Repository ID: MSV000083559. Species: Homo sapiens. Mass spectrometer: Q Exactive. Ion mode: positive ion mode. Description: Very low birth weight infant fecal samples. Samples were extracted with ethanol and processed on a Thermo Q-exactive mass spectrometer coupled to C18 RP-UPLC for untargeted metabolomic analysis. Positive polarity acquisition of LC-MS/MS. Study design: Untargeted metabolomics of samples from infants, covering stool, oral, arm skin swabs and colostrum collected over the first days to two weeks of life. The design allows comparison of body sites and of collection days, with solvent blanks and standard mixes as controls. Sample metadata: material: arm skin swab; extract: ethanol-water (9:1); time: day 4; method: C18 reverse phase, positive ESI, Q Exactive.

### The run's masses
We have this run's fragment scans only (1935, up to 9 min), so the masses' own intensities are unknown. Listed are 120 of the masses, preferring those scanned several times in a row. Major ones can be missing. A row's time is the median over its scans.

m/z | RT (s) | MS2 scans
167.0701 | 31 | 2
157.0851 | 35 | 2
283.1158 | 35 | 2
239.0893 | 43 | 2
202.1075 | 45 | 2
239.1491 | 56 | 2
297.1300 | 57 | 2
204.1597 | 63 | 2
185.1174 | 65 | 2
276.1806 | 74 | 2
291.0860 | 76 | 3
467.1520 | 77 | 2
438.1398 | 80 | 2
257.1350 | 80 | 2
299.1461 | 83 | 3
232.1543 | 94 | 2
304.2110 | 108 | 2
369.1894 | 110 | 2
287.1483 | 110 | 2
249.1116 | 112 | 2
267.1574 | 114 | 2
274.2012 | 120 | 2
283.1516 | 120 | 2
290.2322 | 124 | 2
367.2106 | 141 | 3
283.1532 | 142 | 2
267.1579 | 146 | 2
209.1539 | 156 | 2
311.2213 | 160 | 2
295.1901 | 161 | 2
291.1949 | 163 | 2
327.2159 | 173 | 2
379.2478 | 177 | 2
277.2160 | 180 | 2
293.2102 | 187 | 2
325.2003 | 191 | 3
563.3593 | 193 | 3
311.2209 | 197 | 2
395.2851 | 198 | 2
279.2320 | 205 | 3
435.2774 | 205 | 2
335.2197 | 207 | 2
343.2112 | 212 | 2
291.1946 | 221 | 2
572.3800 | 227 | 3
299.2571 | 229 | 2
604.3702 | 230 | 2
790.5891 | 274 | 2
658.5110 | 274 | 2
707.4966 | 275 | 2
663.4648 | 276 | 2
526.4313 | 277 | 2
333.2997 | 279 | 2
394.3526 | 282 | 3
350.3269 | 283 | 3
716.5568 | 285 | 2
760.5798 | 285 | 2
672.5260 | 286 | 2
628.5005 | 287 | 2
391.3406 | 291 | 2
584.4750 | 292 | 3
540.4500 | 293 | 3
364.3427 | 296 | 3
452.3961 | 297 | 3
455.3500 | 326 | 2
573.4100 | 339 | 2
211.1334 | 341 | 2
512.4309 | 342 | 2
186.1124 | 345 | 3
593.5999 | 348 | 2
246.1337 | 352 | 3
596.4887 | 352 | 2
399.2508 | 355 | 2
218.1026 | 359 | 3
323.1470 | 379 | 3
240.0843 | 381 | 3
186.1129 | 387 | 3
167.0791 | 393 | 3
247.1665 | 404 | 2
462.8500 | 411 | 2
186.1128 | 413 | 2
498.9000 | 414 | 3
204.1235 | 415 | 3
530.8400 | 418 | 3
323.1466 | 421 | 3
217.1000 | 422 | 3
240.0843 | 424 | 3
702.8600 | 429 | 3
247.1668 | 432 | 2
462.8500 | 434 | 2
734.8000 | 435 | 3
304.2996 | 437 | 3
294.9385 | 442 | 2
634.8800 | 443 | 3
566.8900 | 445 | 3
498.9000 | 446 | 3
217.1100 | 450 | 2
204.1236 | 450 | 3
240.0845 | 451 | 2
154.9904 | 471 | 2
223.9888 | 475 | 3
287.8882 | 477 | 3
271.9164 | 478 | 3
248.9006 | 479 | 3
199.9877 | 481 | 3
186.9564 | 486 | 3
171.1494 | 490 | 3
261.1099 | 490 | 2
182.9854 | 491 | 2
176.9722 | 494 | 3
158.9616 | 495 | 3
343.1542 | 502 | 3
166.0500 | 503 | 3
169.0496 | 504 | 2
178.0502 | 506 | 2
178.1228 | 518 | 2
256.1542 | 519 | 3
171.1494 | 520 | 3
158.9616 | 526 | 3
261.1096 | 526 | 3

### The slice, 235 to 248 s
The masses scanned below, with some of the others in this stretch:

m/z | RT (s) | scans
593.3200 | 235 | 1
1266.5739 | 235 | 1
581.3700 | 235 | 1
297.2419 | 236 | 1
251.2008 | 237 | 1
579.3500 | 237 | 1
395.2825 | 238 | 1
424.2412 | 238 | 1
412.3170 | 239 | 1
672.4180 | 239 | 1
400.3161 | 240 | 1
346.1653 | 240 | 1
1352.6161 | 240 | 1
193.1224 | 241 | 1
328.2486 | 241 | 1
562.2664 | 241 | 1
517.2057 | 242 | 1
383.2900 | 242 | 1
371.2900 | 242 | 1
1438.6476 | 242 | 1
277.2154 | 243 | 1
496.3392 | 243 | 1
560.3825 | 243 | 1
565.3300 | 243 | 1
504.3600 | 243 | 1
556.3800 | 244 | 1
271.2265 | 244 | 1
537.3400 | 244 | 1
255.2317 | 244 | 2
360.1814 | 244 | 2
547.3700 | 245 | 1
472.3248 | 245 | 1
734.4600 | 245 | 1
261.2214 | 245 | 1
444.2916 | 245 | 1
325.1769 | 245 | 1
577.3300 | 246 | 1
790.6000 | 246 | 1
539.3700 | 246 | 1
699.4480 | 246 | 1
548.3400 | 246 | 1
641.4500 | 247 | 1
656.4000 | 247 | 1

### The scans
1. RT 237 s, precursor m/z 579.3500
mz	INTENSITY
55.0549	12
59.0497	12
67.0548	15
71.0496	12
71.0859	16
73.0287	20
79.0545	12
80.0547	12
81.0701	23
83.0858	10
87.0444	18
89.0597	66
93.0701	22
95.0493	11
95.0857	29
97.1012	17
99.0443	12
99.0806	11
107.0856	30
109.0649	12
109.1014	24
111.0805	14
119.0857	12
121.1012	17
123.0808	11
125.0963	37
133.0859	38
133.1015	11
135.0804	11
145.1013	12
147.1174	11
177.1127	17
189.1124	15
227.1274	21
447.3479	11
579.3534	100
Tentative formulas, best first: C32H51O9+ 0.15. Small ions: 147.1174 C11H15+, 145.1013 C11H13+, 133.1015 C10H13+, 119.0857 C9H11+, 109.1014 C8H13+, 107.0856 C8H11+, 97.1012 C7H13+, 95.0857 C7H11+, 93.0701 C7H9+, 89.0597 C4H9O2+, 87.0444 C4H7O2+, 83.0858 C6H11+, 81.0701 C6H9+, 79.0545 C6H7+, 73.0287 C3H5O2+, 71.0859 C5H11+, 71.0496 C4H7O+, 67.0548 C5H7+, 59.0497 C3H7O+, 55.0549 C4H7+.

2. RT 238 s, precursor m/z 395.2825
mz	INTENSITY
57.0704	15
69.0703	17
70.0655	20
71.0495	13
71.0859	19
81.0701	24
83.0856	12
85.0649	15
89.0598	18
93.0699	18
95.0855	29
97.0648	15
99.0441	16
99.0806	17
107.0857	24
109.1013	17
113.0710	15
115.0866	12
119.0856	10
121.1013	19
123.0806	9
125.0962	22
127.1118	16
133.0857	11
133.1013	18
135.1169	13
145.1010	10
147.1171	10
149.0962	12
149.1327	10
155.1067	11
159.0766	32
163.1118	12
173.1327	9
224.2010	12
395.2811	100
Small ions: 173.1327 C13H17+, 149.1327 C11H17+, 147.1171 C11H15+, 145.1010 C11H13+, 135.1169 C10H15+, 133.1013 C10H13+, 119.0856 C9H11+, 115.0866 C5H11N2O+, 113.0710 C5H9N2O+, 109.1013 C8H13+, 107.0857 C8H11+, 95.0855 C7H11+, 93.0699 C7H9+, 89.0598 C4H9O2+, 83.0856 C6H11+, 81.0701 C6H9+, 71.0859 C5H11+, 70.0655 C4H8N+, 69.0703 C5H9+, 57.0704 C4H9+.

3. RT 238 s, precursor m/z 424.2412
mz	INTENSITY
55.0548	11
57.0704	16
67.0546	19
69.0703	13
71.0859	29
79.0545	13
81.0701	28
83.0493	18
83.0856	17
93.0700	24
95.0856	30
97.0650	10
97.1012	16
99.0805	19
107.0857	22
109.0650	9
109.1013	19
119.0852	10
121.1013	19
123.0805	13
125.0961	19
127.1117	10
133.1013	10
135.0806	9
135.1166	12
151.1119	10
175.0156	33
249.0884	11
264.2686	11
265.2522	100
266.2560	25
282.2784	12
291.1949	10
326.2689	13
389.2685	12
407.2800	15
Small ions: 135.1166 C10H15+, 133.1013 C10H13+, 119.0852 C9H11+, 109.1013 C8H13+, 107.0857 C8H11+, 97.1012 C7H13+, 95.0856 C7H11+, 93.0700 C7H9+, 83.0856 C6H11+, 81.0701 C6H9+, 79.0545 C6H7+, 71.0859 C5H11+, 69.0703 C5H9+, 67.0546 C5H7+, 57.0704 C4H9+, 55.0548 C4H7+.

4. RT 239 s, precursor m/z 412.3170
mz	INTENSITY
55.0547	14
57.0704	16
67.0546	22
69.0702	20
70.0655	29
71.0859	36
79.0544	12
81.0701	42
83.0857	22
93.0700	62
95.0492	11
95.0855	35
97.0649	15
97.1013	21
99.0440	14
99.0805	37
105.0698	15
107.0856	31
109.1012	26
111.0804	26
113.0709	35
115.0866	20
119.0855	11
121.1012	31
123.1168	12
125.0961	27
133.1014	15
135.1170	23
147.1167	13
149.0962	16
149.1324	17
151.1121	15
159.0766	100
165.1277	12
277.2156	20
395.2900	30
[M+H]+ of C22H41N3O4. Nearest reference: FA 16:1 amide of citrulline; the fit is partial. The chain is known only by its carbons and double bonds.
Peak formulas, by exact mass:
  55.0547: C4H7+
  57.0704: C4H9+
  67.0546: C5H7+
  69.0702: C5H9+
  70.0655: C4H8N+
  71.0859: C5H11+
  79.0544: C6H7+
  81.0701: C6H9+
  83.0857: C6H11+
  93.0700: C7H9+
  95.0855: C7H11+
  97.0649: C6H9O+
  97.1013: C7H13+
  99.0805: C6H11O+
  107.0856: C8H11+
  109.1012: C8H13+
  111.0804: C7H11O+
  113.0709: C5H9N2O+
  115.0866: C5H11N2O+
  123.1168: C9H15+
  135.1170: C10H15+
  149.1324: C11H17+
  159.0766: C6H11N2O3+

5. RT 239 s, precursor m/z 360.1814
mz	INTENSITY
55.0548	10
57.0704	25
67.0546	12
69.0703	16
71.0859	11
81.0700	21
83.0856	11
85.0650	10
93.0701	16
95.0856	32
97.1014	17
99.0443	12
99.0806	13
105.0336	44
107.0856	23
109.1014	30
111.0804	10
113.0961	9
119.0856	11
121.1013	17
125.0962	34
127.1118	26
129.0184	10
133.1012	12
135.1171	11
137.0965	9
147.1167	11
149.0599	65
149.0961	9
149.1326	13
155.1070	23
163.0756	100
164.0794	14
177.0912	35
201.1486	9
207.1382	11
Tentatively Di(propylene glycol) dibenzoate, CC(COCC(C)OC(=O)c1ccccc1)OC(=O)c1ccccc1 (C20H22O5, [M+NH4]+). This scan alone may not settle the call.
Peak formulas, by exact mass:
  55.0548: C4H7+
  57.0704: C4H9+
  67.0546: C5H7+
  69.0703: C5H9+
  71.0859: C5H11+
  81.0700: C6H9+
  83.0856: C6H11+
  85.0650: C5H9O+
  93.0701: C7H9+
  95.0856: C7H11+
  97.1014: C7H13+
  99.0443: C5H7O2+
  99.0806: C6H11O+
  105.0336: C7H5O+
  107.0856: C8H11+
  109.1014: C8H13+
  111.0804: C7H11O+
  113.0961: C7H13O+
  119.0856: C9H11+
  127.1118: C8H15O+
  129.0184: C5H5O4+
  133.1012: C10H13+
  135.1171: C10H15+
  137.0965: C9H13O+
  147.1167: C11H15+
  149.0599: C9H9O2+
  149.0961: C10H13O+
  149.1326: C11H17+
  155.1070: C9H15O2+
  163.0756: C10H11O2+
  177.0912: C11H13O2+
  201.1486: C11H21O3+
  207.1382: C13H19O2+
Possible structures for C20H22O5 [M+NH4]+ (probability):
  52% Di(propylene glycol) dibenzoate, CC(COCC(C)OC(=O)c1ccccc1)OC(=O)c1ccccc1
  13% 2-(2-benzoyloxypropoxy)propyl benzoate, CC(COC(=O)c1ccccc1)OCC(C)OC(=O)c1ccccc1
  6% 2-(1-benzoyloxypropan-2-yloxy)propyl benzoate, CC(COC(=O)c1ccccc1)OC(C)COC(=O)c1ccccc1
  4% 3-(3-benzoyloxypropoxy)propyl benzoate, O=C(OCCCOCCCOC(=O)c1ccccc1)c1ccccc1
  3% 3-(2-benzoyloxypropoxy)propyl benzoate, CC(COCCCOC(=O)c1ccccc1)OC(=O)c1ccccc1
  22% other

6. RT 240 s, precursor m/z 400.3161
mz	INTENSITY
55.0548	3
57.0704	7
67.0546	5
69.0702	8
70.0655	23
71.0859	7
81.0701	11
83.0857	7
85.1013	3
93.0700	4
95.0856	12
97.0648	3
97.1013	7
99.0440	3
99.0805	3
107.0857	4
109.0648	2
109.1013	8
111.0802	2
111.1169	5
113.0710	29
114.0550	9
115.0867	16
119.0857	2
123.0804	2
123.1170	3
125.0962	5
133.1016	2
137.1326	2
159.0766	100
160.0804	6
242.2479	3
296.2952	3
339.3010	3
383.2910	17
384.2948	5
Ion C21H42N3O4+, likely [M+H]+ of C21H41N3O4; structure open.
Peak formulas, by exact mass:
  57.0704: C4H9+
  67.0546: C5H7+
  69.0702: C5H9+
  70.0655: C4H8N+
  71.0859: C5H11+
  81.0701: C6H9+
  83.0857: C6H11+
  95.0856: C7H11+
  97.1013: C7H13+
  109.1013: C8H13+
  111.1169: C8H15+
  113.0710: C5H9N2O+
  114.0550: C5H8NO2+
  115.0867: C5H11N2O+
  159.0766: C6H11N2O3+
  383.2910: C21H39N2O4+

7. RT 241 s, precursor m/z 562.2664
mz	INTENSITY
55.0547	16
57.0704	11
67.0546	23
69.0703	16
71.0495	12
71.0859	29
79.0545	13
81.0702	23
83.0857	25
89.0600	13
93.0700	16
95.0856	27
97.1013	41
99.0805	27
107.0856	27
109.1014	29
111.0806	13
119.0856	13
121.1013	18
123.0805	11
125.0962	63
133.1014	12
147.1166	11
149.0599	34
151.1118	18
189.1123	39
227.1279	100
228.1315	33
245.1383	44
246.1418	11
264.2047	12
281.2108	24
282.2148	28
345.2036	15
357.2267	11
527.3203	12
Small ions: 147.1166 C11H15+, 133.1014 C10H13+, 119.0856 C9H11+, 109.1014 C8H13+, 107.0856 C8H11+, 97.1013 C7H13+, 95.0856 C7H11+, 93.0700 C7H9+, 89.0600 C4H9O2+, 83.0857 C6H11+, 81.0702 C6H9+, 79.0545 C6H7+, 71.0859 C5H11+, 69.0703 C5H9+, 67.0546 C5H7+, 57.0704 C4H9+, 55.0547 C4H7+.

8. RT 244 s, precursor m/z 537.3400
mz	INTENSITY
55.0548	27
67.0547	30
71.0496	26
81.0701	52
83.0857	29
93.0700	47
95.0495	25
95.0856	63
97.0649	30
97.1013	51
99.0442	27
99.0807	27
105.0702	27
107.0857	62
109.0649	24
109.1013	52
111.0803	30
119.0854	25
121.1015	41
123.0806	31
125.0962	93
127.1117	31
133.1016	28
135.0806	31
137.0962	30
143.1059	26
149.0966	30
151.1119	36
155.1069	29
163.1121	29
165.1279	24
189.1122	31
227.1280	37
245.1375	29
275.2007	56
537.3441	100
Best ion formula, uncertain: C30H49O8+. This scan alone may not settle the call.
Peak formulas, by exact mass:
  55.0548: C4H7+
  67.0547: C5H7+
  71.0496: C4H7O+
  81.0701: C6H9+
  83.0857: C6H11+
  93.0700: C7H9+
  95.0495: C6H7O+
  95.0856: C7H11+
  97.0649: C6H9O+
  97.1013: C7H13+
  99.0442: C5H7O2+
  99.0807: C6H11O+
  105.0702: C8H9+
  107.0857: C8H11+
  109.0649: C7H9O+
  109.1013: C8H13+
  111.0803: C7H11O+
  119.0854: C9H11+
  127.1117: C8H15O+
  133.1016: C10H13+
  135.0806: C9H11O+
  137.0962: C9H13O+
  143.1059: C8H15O2+
  149.0966: C10H13O+
  151.1119: C10H15O+
  155.1069: C9H15O2+
  163.1121: C11H15O+
  165.1279: C11H17O+
  189.1122: C9H17O4+
  227.1280: C12H19O4+
  245.1375: C12H21O5+
  275.2007: C18H27O2+
  537.3441: precursor

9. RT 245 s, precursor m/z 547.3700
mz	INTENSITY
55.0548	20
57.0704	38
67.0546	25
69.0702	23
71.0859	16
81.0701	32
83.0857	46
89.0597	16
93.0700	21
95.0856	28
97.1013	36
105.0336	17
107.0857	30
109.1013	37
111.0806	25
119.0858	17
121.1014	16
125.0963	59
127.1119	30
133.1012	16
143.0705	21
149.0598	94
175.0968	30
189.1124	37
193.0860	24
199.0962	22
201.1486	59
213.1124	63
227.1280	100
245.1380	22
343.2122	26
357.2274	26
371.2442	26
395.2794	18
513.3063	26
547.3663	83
Small ions: 133.1012 C10H13+, 119.0858 C9H11+, 109.1013 C8H13+, 107.0857 C8H11+, 97.1013 C7H13+, 95.0856 C7H11+, 93.0700 C7H9+, 89.0597 C4H9O2+, 83.0857 C6H11+, 81.0701 C6H9+, 71.0859 C5H11+, 69.0702 C5H9+, 67.0546 C5H7+, 57.0704 C4H9+, 55.0548 C4H7+.

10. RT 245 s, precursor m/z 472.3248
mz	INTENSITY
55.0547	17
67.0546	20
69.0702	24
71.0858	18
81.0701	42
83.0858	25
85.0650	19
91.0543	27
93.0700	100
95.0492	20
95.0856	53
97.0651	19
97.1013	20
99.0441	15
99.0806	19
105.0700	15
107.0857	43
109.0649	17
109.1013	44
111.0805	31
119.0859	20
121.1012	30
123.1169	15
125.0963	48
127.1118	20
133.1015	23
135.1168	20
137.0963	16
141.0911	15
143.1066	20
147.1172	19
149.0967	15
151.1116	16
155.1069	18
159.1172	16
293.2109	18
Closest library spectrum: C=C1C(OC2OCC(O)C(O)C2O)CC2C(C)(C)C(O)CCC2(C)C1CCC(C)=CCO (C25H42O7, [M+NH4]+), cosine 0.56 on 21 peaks; too weak to name it. Tentative formulas, best first: C25H46NO7+ 0.22. Small ions: 159.1172 C12H15+, 149.0967 C10H13O+, 147.1172 C11H15+, 135.1168 C10H15+, 133.1015 C10H13+, 123.1169 C9H15+, 119.0859 C9H11+, 109.1013 C8H13+, 107.0857 C8H11+, 105.0700 C8H9+, 97.1013 C7H13+, 95.0856 C7H11+, 93.0700 C7H9+, 91.0543 C7H7+, 83.0858 C6H11+, 81.0701 C6H9+, 71.0858 C5H11+, 69.0702 C5H9+, 67.0546 C5H7+, 55.0547 C4H7+.

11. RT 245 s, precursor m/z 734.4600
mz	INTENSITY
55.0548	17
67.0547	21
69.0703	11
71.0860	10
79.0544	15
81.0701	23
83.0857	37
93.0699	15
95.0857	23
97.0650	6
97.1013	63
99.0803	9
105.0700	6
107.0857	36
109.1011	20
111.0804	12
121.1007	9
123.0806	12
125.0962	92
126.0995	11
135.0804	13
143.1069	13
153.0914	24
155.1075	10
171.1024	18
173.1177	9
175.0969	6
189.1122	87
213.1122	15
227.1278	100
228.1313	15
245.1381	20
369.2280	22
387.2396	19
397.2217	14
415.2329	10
Small ions: 171.1024 C9H15O3+, 155.1075 C9H15O2+, 109.1011 C8H13+, 107.0857 C8H11+, 105.0700 C8H9+, 97.1013 C7H13+, 95.0857 C7H11+, 93.0699 C7H9+, 83.0857 C6H11+, 81.0701 C6H9+, 79.0544 C6H7+, 71.0860 C5H11+, 69.0703 C5H9+, 67.0547 C5H7+, 55.0548 C4H7+.

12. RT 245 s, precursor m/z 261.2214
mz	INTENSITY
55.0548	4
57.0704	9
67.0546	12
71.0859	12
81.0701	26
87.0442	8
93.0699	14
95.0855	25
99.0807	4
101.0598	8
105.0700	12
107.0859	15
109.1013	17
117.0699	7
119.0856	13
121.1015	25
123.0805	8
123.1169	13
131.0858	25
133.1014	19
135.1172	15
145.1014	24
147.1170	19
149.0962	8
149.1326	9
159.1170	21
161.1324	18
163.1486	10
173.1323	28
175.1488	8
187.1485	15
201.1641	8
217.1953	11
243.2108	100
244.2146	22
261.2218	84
A weak lead: FA 18:3, C18H30O2, [M+H-H2O]+.
Peak formulas, by exact mass:
  55.0548: C4H7+
  57.0704: C4H9+
  67.0546: C5H7+
  71.0859: C5H11+
  81.0701: C6H9+
  93.0699: C7H9+
  95.0855: C7H11+
  105.0700: C8H9+
  107.0859: C8H11+
  109.1013: C8H13+
  117.0699: C9H9+
  119.0856: C9H11+
  123.1169: C9H15+
  131.0858: C10H11+
  133.1014: C10H13+
  135.1172: C10H15+
  145.1014: C11H13+
  147.1170: C11H15+
  149.0962: C10H13O+
  149.1326: C11H17+
  159.1170: C12H15+
  161.1324: C12H17+
  163.1486: C12H19+
  173.1323: C13H17+
  175.1488: C13H19+
  187.1485: C14H19+
  201.1641: C15H21+
  217.1953: C16H25+
  243.2108: C18H27+
  261.2218: precursor

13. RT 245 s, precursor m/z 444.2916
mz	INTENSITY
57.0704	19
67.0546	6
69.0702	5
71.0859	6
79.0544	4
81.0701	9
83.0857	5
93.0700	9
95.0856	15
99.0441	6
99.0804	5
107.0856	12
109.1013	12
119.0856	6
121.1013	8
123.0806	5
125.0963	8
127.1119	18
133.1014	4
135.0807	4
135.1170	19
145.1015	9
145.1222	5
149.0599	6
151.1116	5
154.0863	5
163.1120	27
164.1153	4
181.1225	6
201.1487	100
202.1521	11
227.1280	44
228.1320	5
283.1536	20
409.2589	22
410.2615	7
Small ions: 145.1015 C11H13+, 135.1170 C10H15+, 119.0856 C9H11+, 109.1013 C8H13+, 107.0856 C8H11+, 95.0856 C7H11+, 93.0700 C7H9+, 83.0857 C6H11+, 81.0701 C6H9+, 71.0859 C5H11+, 69.0702 C5H9+, 67.0546 C5H7+, 57.0704 C4H9+.

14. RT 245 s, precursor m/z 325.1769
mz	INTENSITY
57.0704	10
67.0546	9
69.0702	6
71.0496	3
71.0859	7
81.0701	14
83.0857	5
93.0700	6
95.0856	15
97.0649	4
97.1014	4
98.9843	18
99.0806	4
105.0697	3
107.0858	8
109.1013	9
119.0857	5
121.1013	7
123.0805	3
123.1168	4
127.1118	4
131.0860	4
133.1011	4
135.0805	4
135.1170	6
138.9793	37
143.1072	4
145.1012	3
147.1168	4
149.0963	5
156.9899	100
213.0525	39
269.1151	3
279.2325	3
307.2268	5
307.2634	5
Ion C14H30O6P+, likely [M+H]+ of C14H29O6P; structure open.
Peak formulas, by exact mass:
  57.0704: C4H9+
  67.0546: C5H7+
  69.0702: C5H9+
  71.0859: C5H11+
  81.0701: C6H9+
  83.0857: C6H11+
  93.0700: C7H9+
  95.0856: C7H11+
  97.1014: C7H13+
  98.9843: H4O4P+
  99.0806: C6H11O+
  107.0858: C8H11+
  109.1013: C8H13+
  119.0857: C9H11+
  133.1011: C10H13+
  135.0805: C9H11O+
  135.1170: C10H15+
  138.9793: C2H4O5P+
  149.0963: C10H13O+
  156.9899: C2H6O6P+
  213.0525: C6H14O6P+

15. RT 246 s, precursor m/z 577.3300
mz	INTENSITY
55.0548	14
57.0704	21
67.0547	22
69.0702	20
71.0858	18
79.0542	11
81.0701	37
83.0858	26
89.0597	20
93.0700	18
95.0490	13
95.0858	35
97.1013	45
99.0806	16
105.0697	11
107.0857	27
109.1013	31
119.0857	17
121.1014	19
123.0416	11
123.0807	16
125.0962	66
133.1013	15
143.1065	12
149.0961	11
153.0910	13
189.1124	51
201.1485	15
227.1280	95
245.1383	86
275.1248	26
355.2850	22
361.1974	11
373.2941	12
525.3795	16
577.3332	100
Tentative formulas, best first: C32H50O7P+ 0.24. Small ions: 133.1013 C10H13+, 119.0857 C9H11+, 109.1013 C8H13+, 107.0857 C8H11+, 105.0697 C8H9+, 97.1013 C7H13+, 95.0858 C7H11+, 93.0700 C7H9+, 89.0597 C4H9O2+, 83.0858 C6H11+, 81.0701 C6H9+, 79.0542 C6H7+, 71.0858 C5H11+, 69.0702 C5H9+, 67.0547 C5H7+, 57.0704 C4H9+, 55.0548 C4H7+.

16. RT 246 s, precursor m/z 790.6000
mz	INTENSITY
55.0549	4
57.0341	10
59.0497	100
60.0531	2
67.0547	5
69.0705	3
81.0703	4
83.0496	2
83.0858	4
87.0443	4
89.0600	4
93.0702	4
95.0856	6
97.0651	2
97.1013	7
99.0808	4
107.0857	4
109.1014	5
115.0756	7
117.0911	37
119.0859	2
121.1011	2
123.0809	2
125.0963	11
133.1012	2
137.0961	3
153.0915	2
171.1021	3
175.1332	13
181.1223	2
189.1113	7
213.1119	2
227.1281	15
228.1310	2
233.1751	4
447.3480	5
Small ions: 97.1013 C7H13+, 95.0856 C7H11+, 67.0547 C5H7+, 59.0497 C3H7O+, 57.0341 C3H5O+.

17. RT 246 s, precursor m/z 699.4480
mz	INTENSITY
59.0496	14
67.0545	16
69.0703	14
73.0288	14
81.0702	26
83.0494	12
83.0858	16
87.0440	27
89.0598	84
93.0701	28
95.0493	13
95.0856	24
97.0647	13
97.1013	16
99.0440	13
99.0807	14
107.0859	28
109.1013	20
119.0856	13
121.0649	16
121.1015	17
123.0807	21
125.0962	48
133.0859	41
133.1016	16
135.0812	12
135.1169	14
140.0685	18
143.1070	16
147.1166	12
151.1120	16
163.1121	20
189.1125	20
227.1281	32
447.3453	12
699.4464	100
Tentative formulas, best first: C41H63O9+ 0.15. Small ions: 147.1166 C11H15+, 135.1169 C10H15+, 135.0812 C9H11O+, 133.1016 C10H13+, 119.0856 C9H11+, 109.1013 C8H13+, 107.0859 C8H11+, 97.1013 C7H13+, 95.0856 C7H11+, 93.0701 C7H9+, 89.0598 C4H9O2+, 87.0440 C4H7O2+, 83.0858 C6H11+, 81.0702 C6H9+, 73.0288 C3H5O2+, 69.0703 C5H9+, 67.0545 C5H7+, 59.0496 C3H7O+.

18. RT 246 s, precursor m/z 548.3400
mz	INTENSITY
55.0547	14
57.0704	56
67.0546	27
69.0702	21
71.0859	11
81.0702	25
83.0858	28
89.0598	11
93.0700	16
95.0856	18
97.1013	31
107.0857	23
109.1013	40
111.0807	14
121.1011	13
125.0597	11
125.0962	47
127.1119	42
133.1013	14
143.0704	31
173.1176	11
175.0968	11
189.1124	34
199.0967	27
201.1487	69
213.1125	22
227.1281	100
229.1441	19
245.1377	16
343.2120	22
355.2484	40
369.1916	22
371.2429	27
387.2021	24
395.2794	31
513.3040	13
Best ion formula, uncertain: C27H50NO10+.
Peak formulas, by exact mass:
  55.0547: C4H7+
  57.0704: C4H9+
  67.0546: C5H7+
  69.0702: C5H9+
  71.0859: C5H11+
  81.0702: C6H9+
  83.0858: C6H11+
  89.0598: C4H9O2+
  93.0700: C7H9+
  95.0856: C7H11+
  97.1013: C7H13+
  107.0857: C8H11+
  109.1013: C8H13+
  111.0807: C7H11O+
  125.0597: C7H9O2+
  127.1119: C8H15O+
  133.1013: C10H13+
  143.0704: C7H11O3+
  173.1176: C9H17O3+
  175.0968: C8H15O4+
  189.1124: C9H17O4+
  199.0967: C10H15O4+
  201.1487: C11H21O3+
  213.1125: C11H17O4+
  227.1281: C12H19O4+
  229.1441: C12H21O4+
  245.1377: C12H21O5+
  343.2120: C18H31O6+
  355.2484: C20H35O5+
  371.2429: C20H35O6+
  387.2021: C19H31O8+
  395.2794: C23H39O5+
  513.3040: C27H45O9+

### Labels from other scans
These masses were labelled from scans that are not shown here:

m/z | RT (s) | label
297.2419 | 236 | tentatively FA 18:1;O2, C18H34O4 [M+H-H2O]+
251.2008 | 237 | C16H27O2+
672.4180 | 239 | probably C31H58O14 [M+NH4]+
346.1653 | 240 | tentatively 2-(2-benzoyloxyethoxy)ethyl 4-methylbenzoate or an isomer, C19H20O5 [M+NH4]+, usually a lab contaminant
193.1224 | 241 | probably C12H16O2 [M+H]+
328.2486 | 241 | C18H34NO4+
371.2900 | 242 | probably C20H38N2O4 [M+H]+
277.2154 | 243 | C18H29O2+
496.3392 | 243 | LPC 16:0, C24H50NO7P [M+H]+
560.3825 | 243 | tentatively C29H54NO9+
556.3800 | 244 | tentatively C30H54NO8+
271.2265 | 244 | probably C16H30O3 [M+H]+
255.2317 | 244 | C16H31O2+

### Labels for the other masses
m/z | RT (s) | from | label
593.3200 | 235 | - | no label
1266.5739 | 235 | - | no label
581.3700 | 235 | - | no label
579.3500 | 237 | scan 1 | no label
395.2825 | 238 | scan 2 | no label
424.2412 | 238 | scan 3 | no label
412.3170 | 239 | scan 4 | tentatively FA 16:1 amide of citrulline or an isomer, C22H41N3O4 [M+H]+
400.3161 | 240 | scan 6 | probably C21H41N3O4 [M+H]+
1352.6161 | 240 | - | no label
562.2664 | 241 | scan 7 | no label
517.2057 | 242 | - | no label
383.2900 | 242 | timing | probably [M+H-NH3]+ of the molecule that gives 400.3161 (C21H41N3O4)
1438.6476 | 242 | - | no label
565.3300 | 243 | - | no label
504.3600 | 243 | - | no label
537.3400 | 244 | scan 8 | tentatively C30H49O8+
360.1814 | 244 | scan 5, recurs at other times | tentatively Di(propylene glycol) dibenzoate, C20H22O5 [M+NH4]+, usually a lab contaminant (perhaps background, or a peak's tail)
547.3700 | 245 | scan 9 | no label
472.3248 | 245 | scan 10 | no label
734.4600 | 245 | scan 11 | no label
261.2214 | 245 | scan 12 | tentatively FA 18:3, C18H30O2 [M+H-H2O]+
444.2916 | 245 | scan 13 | no label
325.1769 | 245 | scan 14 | probably C14H29O6P [M+H]+
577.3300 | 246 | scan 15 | no label
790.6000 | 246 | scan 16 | no label
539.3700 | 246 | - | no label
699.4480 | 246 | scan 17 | no label
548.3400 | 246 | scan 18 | tentatively C27H50NO10+
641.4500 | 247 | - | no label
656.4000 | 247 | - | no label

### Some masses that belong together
- At 240 s, 2 masses probably come from one molecule, C21H41N3O4: 400.3161 [M+H]+ and 383.2900 [M+H-NH3]+.